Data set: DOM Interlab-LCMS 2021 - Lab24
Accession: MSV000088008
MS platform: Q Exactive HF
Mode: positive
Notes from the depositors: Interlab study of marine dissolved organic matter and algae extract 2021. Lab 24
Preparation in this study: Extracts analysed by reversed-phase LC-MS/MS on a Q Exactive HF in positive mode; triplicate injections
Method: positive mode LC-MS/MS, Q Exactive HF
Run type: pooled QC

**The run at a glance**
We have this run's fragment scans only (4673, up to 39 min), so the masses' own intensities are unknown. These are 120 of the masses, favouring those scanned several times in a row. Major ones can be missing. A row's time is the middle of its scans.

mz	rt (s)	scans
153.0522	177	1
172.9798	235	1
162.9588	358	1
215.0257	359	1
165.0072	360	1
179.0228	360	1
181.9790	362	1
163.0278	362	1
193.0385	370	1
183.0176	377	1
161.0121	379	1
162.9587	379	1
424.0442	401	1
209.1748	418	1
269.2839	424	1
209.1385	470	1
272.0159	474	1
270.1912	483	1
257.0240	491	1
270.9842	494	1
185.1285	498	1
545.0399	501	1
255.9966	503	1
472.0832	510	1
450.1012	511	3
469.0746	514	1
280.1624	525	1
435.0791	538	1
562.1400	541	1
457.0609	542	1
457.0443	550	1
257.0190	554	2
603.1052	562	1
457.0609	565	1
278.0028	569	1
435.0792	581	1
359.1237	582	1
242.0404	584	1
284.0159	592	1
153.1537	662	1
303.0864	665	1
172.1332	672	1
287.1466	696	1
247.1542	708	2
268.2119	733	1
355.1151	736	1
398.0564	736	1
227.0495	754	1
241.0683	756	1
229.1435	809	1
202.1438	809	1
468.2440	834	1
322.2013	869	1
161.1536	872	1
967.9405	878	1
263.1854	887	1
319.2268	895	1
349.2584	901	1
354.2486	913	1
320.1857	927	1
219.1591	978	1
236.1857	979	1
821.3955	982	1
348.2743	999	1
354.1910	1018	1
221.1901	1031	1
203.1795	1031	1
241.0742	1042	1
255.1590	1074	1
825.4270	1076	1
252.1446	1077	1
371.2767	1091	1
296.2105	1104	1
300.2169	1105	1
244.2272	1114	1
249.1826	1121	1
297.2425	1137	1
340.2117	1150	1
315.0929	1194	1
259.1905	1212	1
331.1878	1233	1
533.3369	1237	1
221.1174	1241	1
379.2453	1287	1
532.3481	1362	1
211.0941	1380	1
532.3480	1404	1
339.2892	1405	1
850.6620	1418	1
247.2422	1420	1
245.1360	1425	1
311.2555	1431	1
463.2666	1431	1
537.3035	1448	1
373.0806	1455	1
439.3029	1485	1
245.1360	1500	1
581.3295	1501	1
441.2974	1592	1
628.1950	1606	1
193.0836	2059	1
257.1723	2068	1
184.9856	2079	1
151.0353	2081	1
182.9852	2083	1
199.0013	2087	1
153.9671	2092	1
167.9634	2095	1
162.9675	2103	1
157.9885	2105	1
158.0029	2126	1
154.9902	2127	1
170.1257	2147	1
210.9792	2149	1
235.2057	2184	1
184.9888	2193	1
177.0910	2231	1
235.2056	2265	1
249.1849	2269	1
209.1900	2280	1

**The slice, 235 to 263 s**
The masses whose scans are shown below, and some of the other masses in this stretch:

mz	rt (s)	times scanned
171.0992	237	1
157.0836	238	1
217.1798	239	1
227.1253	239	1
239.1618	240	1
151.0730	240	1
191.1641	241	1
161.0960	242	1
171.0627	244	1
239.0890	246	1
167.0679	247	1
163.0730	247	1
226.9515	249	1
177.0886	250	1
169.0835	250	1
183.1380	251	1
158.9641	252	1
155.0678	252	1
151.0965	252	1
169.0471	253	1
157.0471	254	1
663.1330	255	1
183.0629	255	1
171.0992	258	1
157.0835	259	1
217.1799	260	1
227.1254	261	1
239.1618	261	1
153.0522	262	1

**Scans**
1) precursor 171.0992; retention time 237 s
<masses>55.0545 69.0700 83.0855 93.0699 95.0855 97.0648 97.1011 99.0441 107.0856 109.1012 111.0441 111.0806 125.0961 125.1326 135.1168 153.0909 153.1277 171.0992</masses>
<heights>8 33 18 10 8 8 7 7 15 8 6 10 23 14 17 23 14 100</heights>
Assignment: Low-mass fragments fit 111.0441 C6H7O2+, 99.0441 C5H7O2+, 97.0648 C6H9O+. No formula scored well. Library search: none.

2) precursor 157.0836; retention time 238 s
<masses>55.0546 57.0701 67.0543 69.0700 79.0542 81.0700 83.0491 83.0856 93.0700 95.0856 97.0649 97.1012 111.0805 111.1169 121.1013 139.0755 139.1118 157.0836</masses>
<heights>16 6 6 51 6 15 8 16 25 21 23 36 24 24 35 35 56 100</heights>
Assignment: C6H14NaO3+; most likely C6H14O3 as [M+Na]+. No structure assigned.

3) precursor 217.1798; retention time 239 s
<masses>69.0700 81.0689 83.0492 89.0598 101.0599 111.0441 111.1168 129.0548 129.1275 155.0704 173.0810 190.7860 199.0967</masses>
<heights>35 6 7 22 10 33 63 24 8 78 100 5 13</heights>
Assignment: C12H25O3+; most likely C12H24O3 as [M+H]+. No structure assigned.

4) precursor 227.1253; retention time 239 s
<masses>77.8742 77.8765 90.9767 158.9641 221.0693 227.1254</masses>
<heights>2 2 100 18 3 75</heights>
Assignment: Composition C10H20NaO4+; not identified further. This ion alone may not settle the call. Some main peaks are unassigned, so the spectrum may be mixed.

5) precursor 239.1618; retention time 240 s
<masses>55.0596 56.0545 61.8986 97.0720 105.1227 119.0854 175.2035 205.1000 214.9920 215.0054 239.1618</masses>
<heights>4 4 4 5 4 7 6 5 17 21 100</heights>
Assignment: Best ion formula, uncertain: C12H24NaO3+. This ion alone may not settle the call.

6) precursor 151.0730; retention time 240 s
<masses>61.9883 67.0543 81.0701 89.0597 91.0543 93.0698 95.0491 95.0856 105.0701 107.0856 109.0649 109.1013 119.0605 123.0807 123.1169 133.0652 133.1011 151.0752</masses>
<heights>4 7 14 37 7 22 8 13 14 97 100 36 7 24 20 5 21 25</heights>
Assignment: C9H11O2+; most likely C9H10O2 as [M+H]+. No structure assigned. Estimated probability 0.78.
Assigned peaks:
m/z 151.0752 C9H11O2+ (precursor)
m/z 133.0652 C9H9O+ (H2O lost)
m/z 123.0807 C8H11O+ (CO lost)
m/z 109.0649 C7H9O+ (C2H2O lost)
m/z 107.0856 C8H11+ (CO2 lost)
m/z 105.0701 C8H9+ (CH2O2 lost)
m/z 95.0856 C7H11+ (C2O2 lost)
m/z 95.0491 C6H7O+ (C3H4O lost)
m/z 93.0698 C7H9+ (C2H2O2 lost)
m/z 91.0543 C7H7+ (C2H4O2 lost)
m/z 81.0701 C6H9+ (C3H2O2 lost)
m/z 67.0543 C5H7+ (C4H4O2 lost)

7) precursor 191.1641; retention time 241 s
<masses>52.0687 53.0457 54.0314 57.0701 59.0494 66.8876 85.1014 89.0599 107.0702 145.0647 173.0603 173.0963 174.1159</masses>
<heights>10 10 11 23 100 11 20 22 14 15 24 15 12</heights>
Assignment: C10H23O3+; most likely C10H22O3 as [M+H]+. No structure assigned. This scan alone may not settle the call. Estimated probability 0.83.
Assigned peaks:
m/z 107.0702 C4H11O3+ (C6H12 lost)
m/z 89.0599 C4H9O2+
m/z 85.1014 C6H13+
m/z 59.0494 C3H7O+
m/z 57.0701 C4H9+

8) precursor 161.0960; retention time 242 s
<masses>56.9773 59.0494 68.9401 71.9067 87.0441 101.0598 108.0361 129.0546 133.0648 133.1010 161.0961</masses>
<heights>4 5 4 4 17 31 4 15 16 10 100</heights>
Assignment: Best ion formula, uncertain: C11H13O+. This scan alone may not settle the call.

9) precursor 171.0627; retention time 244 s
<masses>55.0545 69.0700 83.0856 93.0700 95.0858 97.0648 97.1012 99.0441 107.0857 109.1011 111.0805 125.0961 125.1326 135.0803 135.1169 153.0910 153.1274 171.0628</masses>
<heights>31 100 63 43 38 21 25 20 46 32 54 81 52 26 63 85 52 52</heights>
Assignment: C6H12NaO4+; most likely C6H12O4 as [M+Na]+. No structure assigned.

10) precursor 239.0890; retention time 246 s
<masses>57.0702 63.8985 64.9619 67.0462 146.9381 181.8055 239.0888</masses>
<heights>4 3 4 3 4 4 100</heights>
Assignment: Best ion formula, uncertain: C10H16NaO5+. This ion alone may not settle the call.

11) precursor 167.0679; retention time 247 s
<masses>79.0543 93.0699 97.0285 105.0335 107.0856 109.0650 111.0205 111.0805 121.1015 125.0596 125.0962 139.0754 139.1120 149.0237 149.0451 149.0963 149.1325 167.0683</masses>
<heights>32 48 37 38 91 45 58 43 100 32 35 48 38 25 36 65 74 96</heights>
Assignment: Low-mass fragments fit 125.0596 C7H9O2+, 111.0805 C7H11O+, 97.0285 C5H5O2+. No formula scored well. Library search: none.

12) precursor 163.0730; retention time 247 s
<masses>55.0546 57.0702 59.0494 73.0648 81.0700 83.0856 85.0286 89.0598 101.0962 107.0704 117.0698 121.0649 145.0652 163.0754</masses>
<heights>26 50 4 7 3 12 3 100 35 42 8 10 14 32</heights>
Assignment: C10H11O2+; most likely C10H10O2 as [M+H]+. No structure assigned.

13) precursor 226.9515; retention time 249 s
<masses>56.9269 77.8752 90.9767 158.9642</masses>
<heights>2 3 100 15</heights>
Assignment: Reads as salt cluster ion. Estimated probability 0.65.

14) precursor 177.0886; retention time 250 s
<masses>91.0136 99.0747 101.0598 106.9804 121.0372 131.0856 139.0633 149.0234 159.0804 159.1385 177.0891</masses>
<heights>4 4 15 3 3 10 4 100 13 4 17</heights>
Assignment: Composition C9H14NaO2+; not identified further. This ion alone may not settle the call. Some main peaks are unassigned, so the spectrum may be mixed.

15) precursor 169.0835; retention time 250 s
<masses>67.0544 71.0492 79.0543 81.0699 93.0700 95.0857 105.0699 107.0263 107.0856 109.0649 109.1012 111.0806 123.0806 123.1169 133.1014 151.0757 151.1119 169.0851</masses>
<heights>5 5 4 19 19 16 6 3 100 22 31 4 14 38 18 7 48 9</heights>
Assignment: No formula scored well. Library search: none.

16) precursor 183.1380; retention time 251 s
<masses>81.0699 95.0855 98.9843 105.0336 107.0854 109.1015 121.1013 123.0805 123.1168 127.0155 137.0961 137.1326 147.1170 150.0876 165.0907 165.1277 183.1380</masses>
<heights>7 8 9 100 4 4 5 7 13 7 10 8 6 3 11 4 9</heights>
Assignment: C11H19O2+; most likely C11H18O2 as [M+H]+. No structure assigned. Some main peaks are unassigned, so the spectrum may be mixed.

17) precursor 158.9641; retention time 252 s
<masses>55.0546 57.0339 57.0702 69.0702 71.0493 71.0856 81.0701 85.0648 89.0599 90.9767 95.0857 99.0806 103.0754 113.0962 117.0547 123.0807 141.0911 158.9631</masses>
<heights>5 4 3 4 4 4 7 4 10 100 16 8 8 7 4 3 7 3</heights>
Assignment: No formula scored well. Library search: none.

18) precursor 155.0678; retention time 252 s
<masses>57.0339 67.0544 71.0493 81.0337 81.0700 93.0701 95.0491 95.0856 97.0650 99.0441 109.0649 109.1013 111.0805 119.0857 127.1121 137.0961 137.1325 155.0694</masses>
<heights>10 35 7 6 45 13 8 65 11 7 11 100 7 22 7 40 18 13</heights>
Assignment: Best ion formula, uncertain: C6H12NaO3+. Some main peaks are unassigned, so the spectrum may be mixed.

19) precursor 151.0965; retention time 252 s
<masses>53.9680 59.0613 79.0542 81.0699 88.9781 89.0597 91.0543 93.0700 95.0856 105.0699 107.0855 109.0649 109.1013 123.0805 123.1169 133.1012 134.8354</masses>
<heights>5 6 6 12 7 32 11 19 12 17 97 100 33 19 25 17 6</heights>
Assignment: C6H15O4+; most likely C6H14O4 as [M+H]+. No structure assigned. Some main peaks are unassigned, so the spectrum may be mixed.

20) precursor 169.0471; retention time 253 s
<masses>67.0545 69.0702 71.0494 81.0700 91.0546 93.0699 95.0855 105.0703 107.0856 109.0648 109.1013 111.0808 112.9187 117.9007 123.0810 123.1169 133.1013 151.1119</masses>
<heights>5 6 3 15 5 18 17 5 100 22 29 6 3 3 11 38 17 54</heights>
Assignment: Best ion formula, uncertain: C6H10NaO4+. This scan alone may not settle the call. Some main peaks are unassigned, so the spectrum may be mixed.

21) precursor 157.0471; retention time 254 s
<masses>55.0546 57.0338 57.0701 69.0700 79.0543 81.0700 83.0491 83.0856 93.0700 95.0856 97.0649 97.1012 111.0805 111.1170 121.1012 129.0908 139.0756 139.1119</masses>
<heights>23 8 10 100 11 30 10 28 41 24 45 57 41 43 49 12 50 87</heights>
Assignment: Best ion formula, uncertain: C5H10NaO4+. Some main peaks are unassigned, so the spectrum may be mixed.

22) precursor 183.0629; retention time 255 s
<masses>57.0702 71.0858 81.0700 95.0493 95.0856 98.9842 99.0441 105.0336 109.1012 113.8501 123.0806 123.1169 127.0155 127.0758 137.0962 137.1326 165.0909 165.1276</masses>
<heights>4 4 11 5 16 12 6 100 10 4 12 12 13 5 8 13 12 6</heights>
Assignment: Best ion formula, uncertain: C7H12NaO4+. Estimated probability 0.73.
Assigned peaks:
m/z 105.0336 C7H5O+
m/z 99.0441 C5H7O2+ (C2H5NaO2 lost)
m/z 95.0493 C6H7O+
m/z 81.0700 C6H9+
m/z 57.0702 C4H9+
Ranked candidates for C7H12O4 [M+Na]+:
3,3-Dimethylglutaric acid, CC(C)(CC(=O)O)CC(=O)O (0.08)
2,2-dimethylglutaric acid, CC(C)(CCC(=O)O)C(=O)O (0.06)
not listed (0.86)

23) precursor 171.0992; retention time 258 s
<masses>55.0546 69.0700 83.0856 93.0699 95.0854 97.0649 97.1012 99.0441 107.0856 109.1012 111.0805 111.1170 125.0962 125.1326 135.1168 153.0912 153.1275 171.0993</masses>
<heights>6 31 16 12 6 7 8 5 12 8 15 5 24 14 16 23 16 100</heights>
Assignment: Low-mass fragments fit 99.0441 C5H7O2+, 97.0649 C6H9O+. No formula scored well. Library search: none.

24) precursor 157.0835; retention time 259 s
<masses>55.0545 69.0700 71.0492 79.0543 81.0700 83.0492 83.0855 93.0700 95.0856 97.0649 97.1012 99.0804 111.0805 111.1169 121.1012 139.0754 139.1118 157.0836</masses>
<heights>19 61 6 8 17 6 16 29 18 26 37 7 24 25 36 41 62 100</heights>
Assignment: C6H14NaO3+; most likely C6H14O3 as [M+Na]+. No structure assigned.

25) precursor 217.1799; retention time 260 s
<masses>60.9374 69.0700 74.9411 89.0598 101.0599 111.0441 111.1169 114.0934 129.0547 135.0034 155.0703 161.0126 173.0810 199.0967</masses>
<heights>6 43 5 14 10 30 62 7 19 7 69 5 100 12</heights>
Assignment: C12H25O3+; most likely C12H24O3 as [M+H]+. No structure assigned.

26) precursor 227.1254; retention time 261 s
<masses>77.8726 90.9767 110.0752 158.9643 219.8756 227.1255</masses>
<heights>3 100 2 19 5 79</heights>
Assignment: Composition C10H20NaO4+; not identified further. This ion alone may not settle the call. Some main peaks are unassigned, so the spectrum may be mixed.

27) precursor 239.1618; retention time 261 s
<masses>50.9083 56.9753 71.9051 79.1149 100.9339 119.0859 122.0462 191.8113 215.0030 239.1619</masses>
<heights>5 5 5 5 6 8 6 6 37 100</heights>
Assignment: Best ion formula, uncertain: C12H24NaO3+. This ion alone may not settle the call.

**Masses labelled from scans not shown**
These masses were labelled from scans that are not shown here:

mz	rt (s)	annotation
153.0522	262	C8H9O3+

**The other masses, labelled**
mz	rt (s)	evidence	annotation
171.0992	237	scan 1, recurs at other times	no label (perhaps background, or a peak's tail)
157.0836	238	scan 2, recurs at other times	probably C6H14O3 [M+Na]+ (perhaps background, or a peak's tail)
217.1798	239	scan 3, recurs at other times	probably C12H24O3 [M+H]+ (perhaps background, or a peak's tail)
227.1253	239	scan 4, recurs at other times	probably C10H20NaO4+ (the spectrum may be mixed) (perhaps background, or a peak's tail)
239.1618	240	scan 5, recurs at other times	tentatively C12H24NaO3+ (perhaps background, or a peak's tail)
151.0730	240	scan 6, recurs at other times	probably C9H10O2 [M+H]+ (perhaps background, or a peak's tail)
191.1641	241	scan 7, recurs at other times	probably C10H22O3 [M+H]+ (perhaps background, or a peak's tail)
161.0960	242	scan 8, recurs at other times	tentatively C11H13O+ (perhaps background, or a peak's tail)
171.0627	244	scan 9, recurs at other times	probably C6H12O4 [M+Na]+ (perhaps background, or a peak's tail)
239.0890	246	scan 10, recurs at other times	tentatively C10H16NaO5+ (perhaps background, or a peak's tail)
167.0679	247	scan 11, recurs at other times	no label (perhaps background, or a peak's tail)
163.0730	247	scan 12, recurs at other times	probably C10H10O2 [M+H]+ (perhaps background, or a peak's tail)
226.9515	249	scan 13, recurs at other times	probably a salt cluster ion (perhaps background, or a peak's tail)
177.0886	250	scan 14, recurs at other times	probably C9H14NaO2+ (the spectrum may be mixed) (perhaps background, or a peak's tail)
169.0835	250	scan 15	no label
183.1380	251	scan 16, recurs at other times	probably C11H18O2 [M+H]+ (the spectrum may be mixed) (perhaps background, or a peak's tail)
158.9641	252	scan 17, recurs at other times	no label (perhaps background, or a peak's tail)
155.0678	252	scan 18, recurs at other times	tentatively C6H12NaO3+ (the spectrum may be mixed) (perhaps background, or a peak's tail)
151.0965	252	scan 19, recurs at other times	probably C6H14O4 [M+H]+ (the spectrum may be mixed) (perhaps background, or a peak's tail)
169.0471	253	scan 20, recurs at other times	tentatively C6H10NaO4+ (the spectrum may be mixed) (perhaps background, or a peak's tail)
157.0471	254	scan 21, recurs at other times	tentatively C5H10NaO4+ (the spectrum may be mixed) (perhaps background, or a peak's tail)
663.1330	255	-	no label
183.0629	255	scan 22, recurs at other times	tentatively C7H12NaO4+ (perhaps background, or a peak's tail)
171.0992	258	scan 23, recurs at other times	no label (perhaps background, or a peak's tail)
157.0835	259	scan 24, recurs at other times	probably C6H14O3 [M+Na]+ (perhaps background, or a peak's tail)
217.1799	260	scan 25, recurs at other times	probably C12H24O3 [M+H]+ (perhaps background, or a peak's tail)
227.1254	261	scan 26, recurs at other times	probably C10H20NaO4+ (the spectrum may be mixed) (perhaps background, or a peak's tail)
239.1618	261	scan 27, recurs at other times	tentatively C12H24NaO3+ (perhaps background, or a peak's tail)